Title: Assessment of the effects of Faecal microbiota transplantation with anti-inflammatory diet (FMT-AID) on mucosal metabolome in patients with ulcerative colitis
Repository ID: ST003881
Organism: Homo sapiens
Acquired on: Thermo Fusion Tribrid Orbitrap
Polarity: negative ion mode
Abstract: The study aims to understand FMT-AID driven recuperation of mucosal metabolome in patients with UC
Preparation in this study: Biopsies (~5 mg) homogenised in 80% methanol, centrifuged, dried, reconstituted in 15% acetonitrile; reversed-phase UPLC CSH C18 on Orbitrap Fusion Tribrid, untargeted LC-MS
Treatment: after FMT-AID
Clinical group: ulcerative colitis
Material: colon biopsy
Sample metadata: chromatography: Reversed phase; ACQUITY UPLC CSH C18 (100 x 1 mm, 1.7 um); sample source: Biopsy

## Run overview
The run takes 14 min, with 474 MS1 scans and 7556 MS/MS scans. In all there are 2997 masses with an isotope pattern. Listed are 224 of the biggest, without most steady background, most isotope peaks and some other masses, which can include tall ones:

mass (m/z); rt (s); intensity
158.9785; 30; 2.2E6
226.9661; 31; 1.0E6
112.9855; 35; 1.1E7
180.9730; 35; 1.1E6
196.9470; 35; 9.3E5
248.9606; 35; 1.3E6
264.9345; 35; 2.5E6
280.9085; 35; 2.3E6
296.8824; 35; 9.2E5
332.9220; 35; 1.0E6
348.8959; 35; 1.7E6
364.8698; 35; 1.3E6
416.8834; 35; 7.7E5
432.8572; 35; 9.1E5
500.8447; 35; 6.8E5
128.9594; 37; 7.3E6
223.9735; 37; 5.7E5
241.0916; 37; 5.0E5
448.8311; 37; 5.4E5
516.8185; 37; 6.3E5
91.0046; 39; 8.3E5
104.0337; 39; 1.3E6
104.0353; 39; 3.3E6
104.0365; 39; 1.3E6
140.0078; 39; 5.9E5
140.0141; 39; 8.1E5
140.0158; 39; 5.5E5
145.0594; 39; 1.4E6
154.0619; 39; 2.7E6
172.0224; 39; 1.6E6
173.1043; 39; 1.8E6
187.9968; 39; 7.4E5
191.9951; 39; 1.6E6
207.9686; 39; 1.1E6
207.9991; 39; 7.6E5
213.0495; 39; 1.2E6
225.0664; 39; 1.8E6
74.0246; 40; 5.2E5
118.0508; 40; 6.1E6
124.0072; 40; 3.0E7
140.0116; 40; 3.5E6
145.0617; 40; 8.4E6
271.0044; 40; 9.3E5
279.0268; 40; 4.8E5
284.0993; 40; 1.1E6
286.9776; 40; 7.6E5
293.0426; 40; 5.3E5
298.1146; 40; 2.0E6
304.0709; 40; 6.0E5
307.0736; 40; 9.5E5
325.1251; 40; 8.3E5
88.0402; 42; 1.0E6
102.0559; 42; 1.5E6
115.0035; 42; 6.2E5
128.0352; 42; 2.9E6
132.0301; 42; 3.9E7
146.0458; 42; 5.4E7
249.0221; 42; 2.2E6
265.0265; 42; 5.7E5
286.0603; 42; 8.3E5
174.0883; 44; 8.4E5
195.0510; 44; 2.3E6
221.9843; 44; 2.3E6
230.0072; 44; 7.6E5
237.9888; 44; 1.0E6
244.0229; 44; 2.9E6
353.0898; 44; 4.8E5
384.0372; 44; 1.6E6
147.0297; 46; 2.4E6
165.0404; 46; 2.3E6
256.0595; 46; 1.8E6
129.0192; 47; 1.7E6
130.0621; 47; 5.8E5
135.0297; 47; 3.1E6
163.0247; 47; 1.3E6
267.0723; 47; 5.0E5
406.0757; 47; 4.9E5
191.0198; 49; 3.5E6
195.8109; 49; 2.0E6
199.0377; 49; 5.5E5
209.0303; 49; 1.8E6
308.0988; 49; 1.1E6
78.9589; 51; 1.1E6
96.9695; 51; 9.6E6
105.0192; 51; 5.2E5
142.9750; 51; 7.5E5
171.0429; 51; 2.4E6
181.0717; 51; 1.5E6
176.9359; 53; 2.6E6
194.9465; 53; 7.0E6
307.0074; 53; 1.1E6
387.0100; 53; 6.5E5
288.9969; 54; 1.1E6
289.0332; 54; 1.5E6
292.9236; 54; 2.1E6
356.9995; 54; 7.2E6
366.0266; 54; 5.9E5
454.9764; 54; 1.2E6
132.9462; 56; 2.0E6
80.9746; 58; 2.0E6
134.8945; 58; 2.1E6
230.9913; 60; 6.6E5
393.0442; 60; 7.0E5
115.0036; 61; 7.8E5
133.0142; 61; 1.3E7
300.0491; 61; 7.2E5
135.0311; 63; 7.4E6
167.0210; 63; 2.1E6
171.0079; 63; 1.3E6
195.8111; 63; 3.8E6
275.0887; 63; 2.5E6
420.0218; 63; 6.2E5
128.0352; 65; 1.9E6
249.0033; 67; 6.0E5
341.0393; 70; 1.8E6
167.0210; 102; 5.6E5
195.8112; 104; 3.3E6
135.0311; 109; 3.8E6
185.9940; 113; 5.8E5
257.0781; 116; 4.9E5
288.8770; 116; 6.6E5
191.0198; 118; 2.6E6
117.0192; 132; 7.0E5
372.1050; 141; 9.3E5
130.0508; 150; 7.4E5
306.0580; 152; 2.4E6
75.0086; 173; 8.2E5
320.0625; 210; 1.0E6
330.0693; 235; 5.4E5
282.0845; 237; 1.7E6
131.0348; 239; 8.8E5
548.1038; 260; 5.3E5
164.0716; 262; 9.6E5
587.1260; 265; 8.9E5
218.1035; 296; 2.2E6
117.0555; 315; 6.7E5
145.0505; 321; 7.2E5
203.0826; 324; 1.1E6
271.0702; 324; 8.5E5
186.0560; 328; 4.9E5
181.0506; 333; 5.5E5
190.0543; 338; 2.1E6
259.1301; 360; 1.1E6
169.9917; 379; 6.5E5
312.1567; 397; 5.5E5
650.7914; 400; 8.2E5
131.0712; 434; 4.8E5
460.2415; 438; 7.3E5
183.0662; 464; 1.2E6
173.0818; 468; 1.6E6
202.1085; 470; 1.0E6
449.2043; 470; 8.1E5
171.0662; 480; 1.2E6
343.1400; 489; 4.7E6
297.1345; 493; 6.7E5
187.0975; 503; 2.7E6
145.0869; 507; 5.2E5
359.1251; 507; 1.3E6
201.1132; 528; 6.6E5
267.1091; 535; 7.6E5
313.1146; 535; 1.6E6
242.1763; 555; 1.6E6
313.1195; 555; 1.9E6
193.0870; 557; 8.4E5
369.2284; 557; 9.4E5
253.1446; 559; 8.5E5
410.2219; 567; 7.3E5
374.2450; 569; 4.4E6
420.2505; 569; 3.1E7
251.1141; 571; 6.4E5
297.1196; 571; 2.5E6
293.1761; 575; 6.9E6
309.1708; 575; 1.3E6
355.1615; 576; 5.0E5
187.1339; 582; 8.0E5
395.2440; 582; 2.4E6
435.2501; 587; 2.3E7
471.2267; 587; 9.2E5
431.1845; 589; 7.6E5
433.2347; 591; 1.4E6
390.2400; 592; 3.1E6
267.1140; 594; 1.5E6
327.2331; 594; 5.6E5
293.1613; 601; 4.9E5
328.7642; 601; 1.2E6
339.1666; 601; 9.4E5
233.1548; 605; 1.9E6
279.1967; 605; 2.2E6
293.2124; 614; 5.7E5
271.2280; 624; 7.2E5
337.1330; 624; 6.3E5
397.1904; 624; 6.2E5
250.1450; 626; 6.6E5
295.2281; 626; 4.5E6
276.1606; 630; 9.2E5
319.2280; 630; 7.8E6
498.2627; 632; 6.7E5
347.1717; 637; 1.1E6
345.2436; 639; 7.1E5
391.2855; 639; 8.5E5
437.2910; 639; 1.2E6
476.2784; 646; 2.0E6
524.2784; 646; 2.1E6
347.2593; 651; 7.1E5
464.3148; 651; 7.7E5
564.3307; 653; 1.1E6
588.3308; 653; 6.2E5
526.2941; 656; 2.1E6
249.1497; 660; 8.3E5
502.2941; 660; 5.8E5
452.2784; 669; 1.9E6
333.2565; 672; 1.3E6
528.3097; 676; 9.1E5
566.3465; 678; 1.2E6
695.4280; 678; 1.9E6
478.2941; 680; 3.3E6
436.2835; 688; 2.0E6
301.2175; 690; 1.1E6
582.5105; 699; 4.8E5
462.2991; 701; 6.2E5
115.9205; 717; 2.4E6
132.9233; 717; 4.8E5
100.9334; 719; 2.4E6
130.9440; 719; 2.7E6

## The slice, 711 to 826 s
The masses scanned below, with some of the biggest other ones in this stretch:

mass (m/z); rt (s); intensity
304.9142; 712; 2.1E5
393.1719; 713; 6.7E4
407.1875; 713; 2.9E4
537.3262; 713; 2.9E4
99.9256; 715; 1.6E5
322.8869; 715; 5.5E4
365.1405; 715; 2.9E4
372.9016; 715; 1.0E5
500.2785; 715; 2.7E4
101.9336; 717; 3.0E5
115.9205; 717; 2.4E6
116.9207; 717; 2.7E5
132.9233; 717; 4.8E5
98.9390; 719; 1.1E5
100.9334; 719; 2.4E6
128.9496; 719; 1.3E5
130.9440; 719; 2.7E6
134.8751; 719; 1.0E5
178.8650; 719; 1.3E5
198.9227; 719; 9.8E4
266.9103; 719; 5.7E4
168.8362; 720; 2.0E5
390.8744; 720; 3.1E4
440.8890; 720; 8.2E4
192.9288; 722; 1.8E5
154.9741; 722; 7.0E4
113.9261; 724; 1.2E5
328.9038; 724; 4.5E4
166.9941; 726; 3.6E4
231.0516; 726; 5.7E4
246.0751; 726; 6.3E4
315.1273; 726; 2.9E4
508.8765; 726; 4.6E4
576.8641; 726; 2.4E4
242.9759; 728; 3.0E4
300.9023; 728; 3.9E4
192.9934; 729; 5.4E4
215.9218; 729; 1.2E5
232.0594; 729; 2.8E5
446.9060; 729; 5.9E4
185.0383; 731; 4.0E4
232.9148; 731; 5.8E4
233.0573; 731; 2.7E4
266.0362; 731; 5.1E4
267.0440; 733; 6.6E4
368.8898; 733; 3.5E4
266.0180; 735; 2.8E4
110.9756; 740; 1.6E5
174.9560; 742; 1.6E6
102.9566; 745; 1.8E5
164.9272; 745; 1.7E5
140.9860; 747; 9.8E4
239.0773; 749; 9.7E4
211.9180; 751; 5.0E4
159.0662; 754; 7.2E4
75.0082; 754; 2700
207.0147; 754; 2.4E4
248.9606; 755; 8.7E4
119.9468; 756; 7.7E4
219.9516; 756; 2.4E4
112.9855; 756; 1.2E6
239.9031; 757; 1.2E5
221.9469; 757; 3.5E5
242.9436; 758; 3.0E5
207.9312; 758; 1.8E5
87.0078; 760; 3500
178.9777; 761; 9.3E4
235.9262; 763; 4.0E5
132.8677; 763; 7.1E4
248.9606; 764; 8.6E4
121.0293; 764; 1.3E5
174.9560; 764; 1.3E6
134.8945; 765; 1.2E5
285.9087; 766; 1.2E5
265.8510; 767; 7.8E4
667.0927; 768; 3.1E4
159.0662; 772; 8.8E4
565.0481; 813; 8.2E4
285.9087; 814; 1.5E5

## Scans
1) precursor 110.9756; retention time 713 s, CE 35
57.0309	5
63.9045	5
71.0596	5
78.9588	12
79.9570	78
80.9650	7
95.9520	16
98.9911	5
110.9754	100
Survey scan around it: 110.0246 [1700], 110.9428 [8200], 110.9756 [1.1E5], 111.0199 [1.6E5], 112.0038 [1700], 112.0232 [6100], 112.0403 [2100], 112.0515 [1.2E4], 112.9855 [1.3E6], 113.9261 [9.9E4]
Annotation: [M-H]- of CH4O4S, probably Methyl bisulfate, COS(=O)(=O)O. Likely class: Organic sulfuric acids and derivatives. The spectrum may be mixed.
Structure candidates for CH4O4S [M-H]-, most likely first:
  Methyl bisulfate, COS(=O)(=O)O: 0.80
  other: 0.20
Peak assignments:
  80.9650 = HO3S- (loss of CH2O)
  110.9754 = CH3O4S- (precursor)

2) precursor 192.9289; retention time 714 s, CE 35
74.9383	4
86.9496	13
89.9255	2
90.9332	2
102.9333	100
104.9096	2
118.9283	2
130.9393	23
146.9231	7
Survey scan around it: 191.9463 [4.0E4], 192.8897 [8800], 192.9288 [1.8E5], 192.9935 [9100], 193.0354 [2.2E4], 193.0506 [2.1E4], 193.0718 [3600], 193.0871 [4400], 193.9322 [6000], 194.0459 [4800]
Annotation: Reads as inorganic or metal-containing ion.

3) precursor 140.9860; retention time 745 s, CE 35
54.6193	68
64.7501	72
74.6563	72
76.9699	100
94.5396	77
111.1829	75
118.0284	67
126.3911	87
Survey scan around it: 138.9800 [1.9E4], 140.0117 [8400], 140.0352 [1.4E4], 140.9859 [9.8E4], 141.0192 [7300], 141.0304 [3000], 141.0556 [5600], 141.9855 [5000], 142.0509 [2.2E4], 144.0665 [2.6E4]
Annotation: Reads as inorganic or metal-containing ion. This scan alone may not settle the call.

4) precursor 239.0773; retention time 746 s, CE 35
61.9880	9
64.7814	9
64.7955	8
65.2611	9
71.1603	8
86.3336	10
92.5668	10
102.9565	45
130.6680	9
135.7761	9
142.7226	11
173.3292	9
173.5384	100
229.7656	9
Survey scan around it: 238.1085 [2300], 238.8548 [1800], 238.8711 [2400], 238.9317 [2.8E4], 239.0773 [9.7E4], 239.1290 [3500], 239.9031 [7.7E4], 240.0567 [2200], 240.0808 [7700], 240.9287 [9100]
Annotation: The ion is C8H15O8-. This scan alone may not settle the call. Much of the strong signal is not assigned to this ion.

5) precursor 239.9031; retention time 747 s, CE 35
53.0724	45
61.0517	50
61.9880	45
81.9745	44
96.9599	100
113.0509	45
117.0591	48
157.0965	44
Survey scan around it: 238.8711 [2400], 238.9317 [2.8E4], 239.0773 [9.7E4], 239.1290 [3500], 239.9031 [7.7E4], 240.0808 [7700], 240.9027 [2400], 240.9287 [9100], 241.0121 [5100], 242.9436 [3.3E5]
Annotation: Reads as inorganic or metal-containing ion. This scan alone may not settle the call.

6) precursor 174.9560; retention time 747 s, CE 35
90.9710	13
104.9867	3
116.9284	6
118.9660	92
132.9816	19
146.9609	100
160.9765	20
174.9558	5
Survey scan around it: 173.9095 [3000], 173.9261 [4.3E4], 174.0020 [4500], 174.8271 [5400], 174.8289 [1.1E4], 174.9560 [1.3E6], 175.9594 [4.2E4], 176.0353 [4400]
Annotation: Probably not a sample metabolite as such: calcium adduct ion, CaC3H3O6-.

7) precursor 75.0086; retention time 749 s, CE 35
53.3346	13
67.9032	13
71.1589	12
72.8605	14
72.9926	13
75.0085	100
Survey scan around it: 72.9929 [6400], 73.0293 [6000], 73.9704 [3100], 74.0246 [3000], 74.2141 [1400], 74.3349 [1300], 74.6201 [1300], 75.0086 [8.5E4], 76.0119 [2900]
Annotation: The ion is C2H3O3-. Possibly formed in the source.

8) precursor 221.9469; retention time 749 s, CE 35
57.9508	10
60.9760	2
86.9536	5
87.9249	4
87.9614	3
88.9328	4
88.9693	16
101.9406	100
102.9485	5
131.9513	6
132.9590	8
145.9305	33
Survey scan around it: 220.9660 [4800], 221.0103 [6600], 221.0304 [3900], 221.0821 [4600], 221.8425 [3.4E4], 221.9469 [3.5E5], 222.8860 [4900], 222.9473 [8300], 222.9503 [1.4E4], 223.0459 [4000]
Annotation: Reads as inorganic or metal-containing ion.

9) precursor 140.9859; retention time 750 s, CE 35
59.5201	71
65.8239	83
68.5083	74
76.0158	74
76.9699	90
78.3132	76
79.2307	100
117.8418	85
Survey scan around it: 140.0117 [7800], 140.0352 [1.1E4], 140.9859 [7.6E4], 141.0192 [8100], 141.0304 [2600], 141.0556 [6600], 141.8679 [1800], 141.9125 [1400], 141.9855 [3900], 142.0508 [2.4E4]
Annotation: Reads as inorganic or metal-containing ion. This scan alone may not settle the call.

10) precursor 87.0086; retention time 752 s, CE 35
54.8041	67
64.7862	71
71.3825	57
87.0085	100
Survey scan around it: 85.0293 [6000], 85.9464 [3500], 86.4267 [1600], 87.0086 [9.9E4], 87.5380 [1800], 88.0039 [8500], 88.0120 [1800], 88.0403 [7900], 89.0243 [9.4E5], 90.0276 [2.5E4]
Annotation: The ion is C3H3O3-. Possibly formed in the source. Much of the strong signal is not assigned to this ion.

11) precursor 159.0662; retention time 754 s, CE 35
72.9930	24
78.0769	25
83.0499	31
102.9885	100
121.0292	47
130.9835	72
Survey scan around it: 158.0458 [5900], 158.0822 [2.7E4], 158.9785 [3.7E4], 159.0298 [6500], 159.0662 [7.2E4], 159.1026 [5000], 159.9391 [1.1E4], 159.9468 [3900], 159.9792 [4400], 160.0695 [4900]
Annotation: Ion formula probably C7H11O4-. Much of the strong signal is not assigned to this ion.

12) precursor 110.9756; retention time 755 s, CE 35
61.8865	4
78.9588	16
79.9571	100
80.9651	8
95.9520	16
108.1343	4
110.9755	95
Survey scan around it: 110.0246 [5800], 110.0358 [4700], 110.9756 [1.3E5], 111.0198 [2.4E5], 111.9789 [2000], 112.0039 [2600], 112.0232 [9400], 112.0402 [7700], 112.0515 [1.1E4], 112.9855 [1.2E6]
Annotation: Probably not a sample metabolite as such: magnesium adduct ion, MgC3H3OS-. The spectrum may be mixed.

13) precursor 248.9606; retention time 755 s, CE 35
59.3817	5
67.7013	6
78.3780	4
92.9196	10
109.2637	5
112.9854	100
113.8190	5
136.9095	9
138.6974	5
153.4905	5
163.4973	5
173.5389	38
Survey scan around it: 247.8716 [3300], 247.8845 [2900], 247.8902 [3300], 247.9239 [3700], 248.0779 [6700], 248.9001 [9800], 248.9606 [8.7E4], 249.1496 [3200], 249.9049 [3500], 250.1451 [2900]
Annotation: Reads as inorganic or metal-containing ion. This scan alone may not settle the call.

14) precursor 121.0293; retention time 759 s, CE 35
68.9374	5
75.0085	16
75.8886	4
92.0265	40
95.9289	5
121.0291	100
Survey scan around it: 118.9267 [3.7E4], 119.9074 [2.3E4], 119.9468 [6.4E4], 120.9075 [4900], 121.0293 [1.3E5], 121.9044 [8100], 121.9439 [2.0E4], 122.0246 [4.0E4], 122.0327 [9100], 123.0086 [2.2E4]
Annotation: Ion formula probably C7H5O2-.
Structure candidates for C7H6O2 [M-H]-, most likely first:
  4-hydroxybenzaldehyde, O=Cc1ccc(O)cc1: 0.36
  other: 0.64
Peak assignments:
  92.0265 = C6H4O-•
  121.0291 = C7H5O2- (precursor)

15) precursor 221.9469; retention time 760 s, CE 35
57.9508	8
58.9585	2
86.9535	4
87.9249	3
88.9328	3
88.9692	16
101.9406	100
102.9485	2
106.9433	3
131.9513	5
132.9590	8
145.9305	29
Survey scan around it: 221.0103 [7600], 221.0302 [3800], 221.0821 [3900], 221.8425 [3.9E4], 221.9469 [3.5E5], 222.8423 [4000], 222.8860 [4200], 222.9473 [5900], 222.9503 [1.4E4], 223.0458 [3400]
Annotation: Reads as inorganic or metal-containing ion.

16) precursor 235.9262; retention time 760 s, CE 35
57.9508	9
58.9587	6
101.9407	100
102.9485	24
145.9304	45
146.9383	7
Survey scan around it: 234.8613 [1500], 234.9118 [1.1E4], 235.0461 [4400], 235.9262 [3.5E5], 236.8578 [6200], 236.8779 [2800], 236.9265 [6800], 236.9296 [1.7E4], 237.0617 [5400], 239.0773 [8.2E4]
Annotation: Reads as inorganic or metal-containing ion.

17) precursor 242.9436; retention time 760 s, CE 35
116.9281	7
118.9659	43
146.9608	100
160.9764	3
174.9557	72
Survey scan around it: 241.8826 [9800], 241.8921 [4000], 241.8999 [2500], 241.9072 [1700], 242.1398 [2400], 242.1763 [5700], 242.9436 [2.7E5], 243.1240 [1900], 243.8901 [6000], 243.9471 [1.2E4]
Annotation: Reads as inorganic or metal-containing ion. This scan alone may not settle the call.

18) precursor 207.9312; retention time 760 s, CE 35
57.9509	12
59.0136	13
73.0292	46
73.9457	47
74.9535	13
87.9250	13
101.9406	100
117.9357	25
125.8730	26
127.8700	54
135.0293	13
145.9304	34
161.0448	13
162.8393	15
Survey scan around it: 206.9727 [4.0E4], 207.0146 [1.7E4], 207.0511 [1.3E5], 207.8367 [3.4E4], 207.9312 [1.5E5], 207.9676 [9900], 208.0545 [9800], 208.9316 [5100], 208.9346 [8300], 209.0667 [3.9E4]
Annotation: Reads as inorganic or metal-containing ion.

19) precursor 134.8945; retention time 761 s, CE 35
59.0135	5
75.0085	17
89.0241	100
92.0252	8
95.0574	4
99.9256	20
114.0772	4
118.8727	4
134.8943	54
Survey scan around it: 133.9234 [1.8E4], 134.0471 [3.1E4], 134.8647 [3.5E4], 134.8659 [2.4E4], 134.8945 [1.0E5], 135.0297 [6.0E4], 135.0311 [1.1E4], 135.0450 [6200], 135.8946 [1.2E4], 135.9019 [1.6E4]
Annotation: Reads as inorganic or metal-containing ion. This scan alone may not settle the call. The spectrum may be mixed.

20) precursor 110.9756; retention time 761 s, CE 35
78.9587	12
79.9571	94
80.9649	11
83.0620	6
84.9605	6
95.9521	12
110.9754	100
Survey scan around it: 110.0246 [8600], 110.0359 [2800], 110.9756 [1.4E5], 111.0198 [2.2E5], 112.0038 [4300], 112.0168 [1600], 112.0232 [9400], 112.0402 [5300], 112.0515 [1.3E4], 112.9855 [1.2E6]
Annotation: [M-H]- of CH4O4S, probably Methyl bisulfate, COS(=O)(=O)O. Likely class: Organic sulfuric acids and derivatives. The spectrum may be mixed.
Structure candidates for CH4O4S [M-H]-, most likely first:
  Methyl bisulfate, COS(=O)(=O)O: 0.81
  other: 0.19
Peak assignments:
  80.9649 = HO3S- (loss of CH2O)
  110.9754 = CH3O4S- (precursor)

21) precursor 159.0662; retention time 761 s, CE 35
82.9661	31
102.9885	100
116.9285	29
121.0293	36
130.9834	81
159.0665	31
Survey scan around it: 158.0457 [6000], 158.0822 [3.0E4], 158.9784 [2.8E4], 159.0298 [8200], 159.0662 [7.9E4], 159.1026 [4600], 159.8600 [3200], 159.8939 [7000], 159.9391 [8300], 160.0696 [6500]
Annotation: The ion is C7H11O4-. This scan alone may not settle the call. Much of the strong signal is not assigned to this ion.

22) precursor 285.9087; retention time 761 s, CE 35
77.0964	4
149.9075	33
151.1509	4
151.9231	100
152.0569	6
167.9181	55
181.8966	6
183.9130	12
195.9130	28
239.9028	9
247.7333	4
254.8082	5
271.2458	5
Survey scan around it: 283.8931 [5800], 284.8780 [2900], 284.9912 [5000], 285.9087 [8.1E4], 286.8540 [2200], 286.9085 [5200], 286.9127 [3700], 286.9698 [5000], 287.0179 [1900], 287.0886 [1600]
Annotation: Reads as inorganic or metal-containing ion.

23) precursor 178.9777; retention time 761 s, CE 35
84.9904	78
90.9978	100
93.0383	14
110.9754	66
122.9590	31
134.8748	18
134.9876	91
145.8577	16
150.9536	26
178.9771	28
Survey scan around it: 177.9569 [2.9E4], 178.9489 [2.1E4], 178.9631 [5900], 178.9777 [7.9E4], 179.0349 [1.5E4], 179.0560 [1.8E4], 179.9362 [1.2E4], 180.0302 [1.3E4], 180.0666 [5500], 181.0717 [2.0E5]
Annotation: Reads as inorganic or metal-containing ion.

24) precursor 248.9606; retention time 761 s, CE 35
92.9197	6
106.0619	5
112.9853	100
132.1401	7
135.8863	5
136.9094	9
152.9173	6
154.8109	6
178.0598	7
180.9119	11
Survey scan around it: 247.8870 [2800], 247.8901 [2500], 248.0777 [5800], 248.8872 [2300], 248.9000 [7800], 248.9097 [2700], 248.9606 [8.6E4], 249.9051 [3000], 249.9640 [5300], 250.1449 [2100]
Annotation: Reads as inorganic or metal-containing ion. This scan alone may not settle the call.

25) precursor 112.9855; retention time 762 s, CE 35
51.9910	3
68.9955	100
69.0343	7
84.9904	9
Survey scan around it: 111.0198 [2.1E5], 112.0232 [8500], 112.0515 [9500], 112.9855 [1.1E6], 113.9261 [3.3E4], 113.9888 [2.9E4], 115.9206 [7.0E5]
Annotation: [M-H]- of C2HF3O2, probably Trifluoroacetic acid, O=C(O)C(F)(F)F. Likely class: Carboxylic acids and derivatives.
Structure candidates for C2HF3O2 [M-H]-, most likely first:
  Trifluoroacetic acid, O=C(O)C(F)(F)F: 0.81
  other: 0.19
Peak assignments:
  68.9955 = CF3- (loss of CO2)
  84.9904 = CF3O- (loss of CO)

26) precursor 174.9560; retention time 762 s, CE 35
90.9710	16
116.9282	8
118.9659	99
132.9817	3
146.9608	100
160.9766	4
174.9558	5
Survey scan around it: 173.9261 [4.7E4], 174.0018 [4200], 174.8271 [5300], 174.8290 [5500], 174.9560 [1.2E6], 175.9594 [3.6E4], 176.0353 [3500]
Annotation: Probably not a sample metabolite as such: calcium adduct ion, CaC3H3O6-.

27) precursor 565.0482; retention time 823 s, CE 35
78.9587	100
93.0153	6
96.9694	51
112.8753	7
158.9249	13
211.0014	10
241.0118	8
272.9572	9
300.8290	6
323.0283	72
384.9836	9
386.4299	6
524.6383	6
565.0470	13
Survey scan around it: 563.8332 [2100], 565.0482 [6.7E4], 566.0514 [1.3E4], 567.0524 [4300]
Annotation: C15H23N2O17P2-; most likely C15H24N2O17P2 as [M-H]-. No structure assigned. Likely class: Pyrimidine nucleotides.
Peak assignments:
  78.9587 = O3P-
  96.9694 = H2O4P-
  211.0014 = C5H8O7P-
  241.0118 = C6H10O8P-
  323.0283 = C9H12N2O9P-
  384.9836 = C9H11N2O11P2-
  565.0470 = C15H23N2O17P2- (precursor)

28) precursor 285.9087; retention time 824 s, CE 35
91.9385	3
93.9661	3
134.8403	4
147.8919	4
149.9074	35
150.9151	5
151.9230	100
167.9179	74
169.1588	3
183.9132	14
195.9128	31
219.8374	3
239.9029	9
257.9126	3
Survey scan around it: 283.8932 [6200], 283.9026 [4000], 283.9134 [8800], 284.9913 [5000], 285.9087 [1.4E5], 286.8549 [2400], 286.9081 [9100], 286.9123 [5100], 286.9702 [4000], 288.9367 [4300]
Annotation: Reads as inorganic or metal-containing ion.

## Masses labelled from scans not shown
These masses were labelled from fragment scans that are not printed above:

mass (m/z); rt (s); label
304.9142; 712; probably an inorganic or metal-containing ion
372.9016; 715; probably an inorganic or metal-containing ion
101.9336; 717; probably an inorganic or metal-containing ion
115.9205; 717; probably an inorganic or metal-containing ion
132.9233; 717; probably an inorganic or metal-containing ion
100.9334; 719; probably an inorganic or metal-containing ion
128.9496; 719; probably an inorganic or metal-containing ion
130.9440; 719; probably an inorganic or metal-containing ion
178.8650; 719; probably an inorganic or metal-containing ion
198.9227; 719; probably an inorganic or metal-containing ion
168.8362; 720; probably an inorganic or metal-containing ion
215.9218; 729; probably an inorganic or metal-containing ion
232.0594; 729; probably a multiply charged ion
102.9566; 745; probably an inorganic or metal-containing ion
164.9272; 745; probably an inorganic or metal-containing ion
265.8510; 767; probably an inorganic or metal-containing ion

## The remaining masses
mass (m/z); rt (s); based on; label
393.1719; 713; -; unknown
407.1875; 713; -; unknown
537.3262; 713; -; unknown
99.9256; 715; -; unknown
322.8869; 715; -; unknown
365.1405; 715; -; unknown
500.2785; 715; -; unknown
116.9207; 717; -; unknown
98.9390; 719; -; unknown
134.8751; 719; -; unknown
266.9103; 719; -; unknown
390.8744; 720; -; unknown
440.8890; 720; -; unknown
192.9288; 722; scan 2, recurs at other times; probably an inorganic or metal-containing ion (perhaps background, or a peak's tail)
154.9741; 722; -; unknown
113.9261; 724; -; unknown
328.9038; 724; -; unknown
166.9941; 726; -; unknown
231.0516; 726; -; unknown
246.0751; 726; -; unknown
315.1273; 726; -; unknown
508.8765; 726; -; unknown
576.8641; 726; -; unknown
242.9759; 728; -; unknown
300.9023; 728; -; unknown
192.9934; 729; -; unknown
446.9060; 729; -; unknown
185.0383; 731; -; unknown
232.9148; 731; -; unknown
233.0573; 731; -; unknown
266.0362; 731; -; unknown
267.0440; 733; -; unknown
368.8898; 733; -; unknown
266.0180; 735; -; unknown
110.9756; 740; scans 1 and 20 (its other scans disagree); likely Methyl bisulfate, CH4O4S [M-H]- (the spectrum may be mixed)
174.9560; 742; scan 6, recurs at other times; probably a calcium adduct ion (perhaps background, or a peak's tail)
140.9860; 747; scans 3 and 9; probably an inorganic or metal-containing ion
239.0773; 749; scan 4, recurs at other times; probably C8H15O8- (the spectrum may be mixed) (perhaps background, or a peak's tail)
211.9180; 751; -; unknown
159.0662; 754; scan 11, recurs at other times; tentatively C7H11O4- (the spectrum may be mixed) (perhaps background, or a peak's tail)
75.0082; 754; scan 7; probably C2H3O3-
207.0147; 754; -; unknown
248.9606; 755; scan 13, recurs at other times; probably an inorganic or metal-containing ion (perhaps background, or a peak's tail)
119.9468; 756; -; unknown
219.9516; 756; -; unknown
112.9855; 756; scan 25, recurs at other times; likely Trifluoroacetic acid, C2HF3O2 [M-H]-, usually a lab contaminant (perhaps background, or a peak's tail)
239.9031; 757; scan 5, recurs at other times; probably an inorganic or metal-containing ion (perhaps background, or a peak's tail)
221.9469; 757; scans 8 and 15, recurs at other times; probably an inorganic or metal-containing ion (perhaps background, or a peak's tail)
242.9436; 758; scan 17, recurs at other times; probably an inorganic or metal-containing ion (perhaps background, or a peak's tail)
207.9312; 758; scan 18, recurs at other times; probably an inorganic or metal-containing ion (perhaps background, or a peak's tail)
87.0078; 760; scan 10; probably C3H3O3- (the spectrum may be mixed)
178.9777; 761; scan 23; probably an inorganic or metal-containing ion
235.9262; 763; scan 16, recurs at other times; probably an inorganic or metal-containing ion (perhaps background, or a peak's tail)
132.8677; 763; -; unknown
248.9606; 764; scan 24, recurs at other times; probably an inorganic or metal-containing ion (perhaps background, or a peak's tail)
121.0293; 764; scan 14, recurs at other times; tentatively C7H5O2- (perhaps background, or a peak's tail)
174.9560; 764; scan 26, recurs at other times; probably a calcium adduct ion (perhaps background, or a peak's tail)
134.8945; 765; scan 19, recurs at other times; probably an inorganic or metal-containing ion (perhaps background, or a peak's tail)
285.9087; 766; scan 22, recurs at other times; probably an inorganic or metal-containing ion (perhaps background, or a peak's tail)
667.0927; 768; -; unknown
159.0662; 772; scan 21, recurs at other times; probably C7H11O4- (the spectrum may be mixed) (perhaps background, or a peak's tail)
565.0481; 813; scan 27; probably C15H24N2O17P2 [M-H]-
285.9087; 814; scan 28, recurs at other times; probably an inorganic or metal-containing ion (perhaps background, or a peak's tail)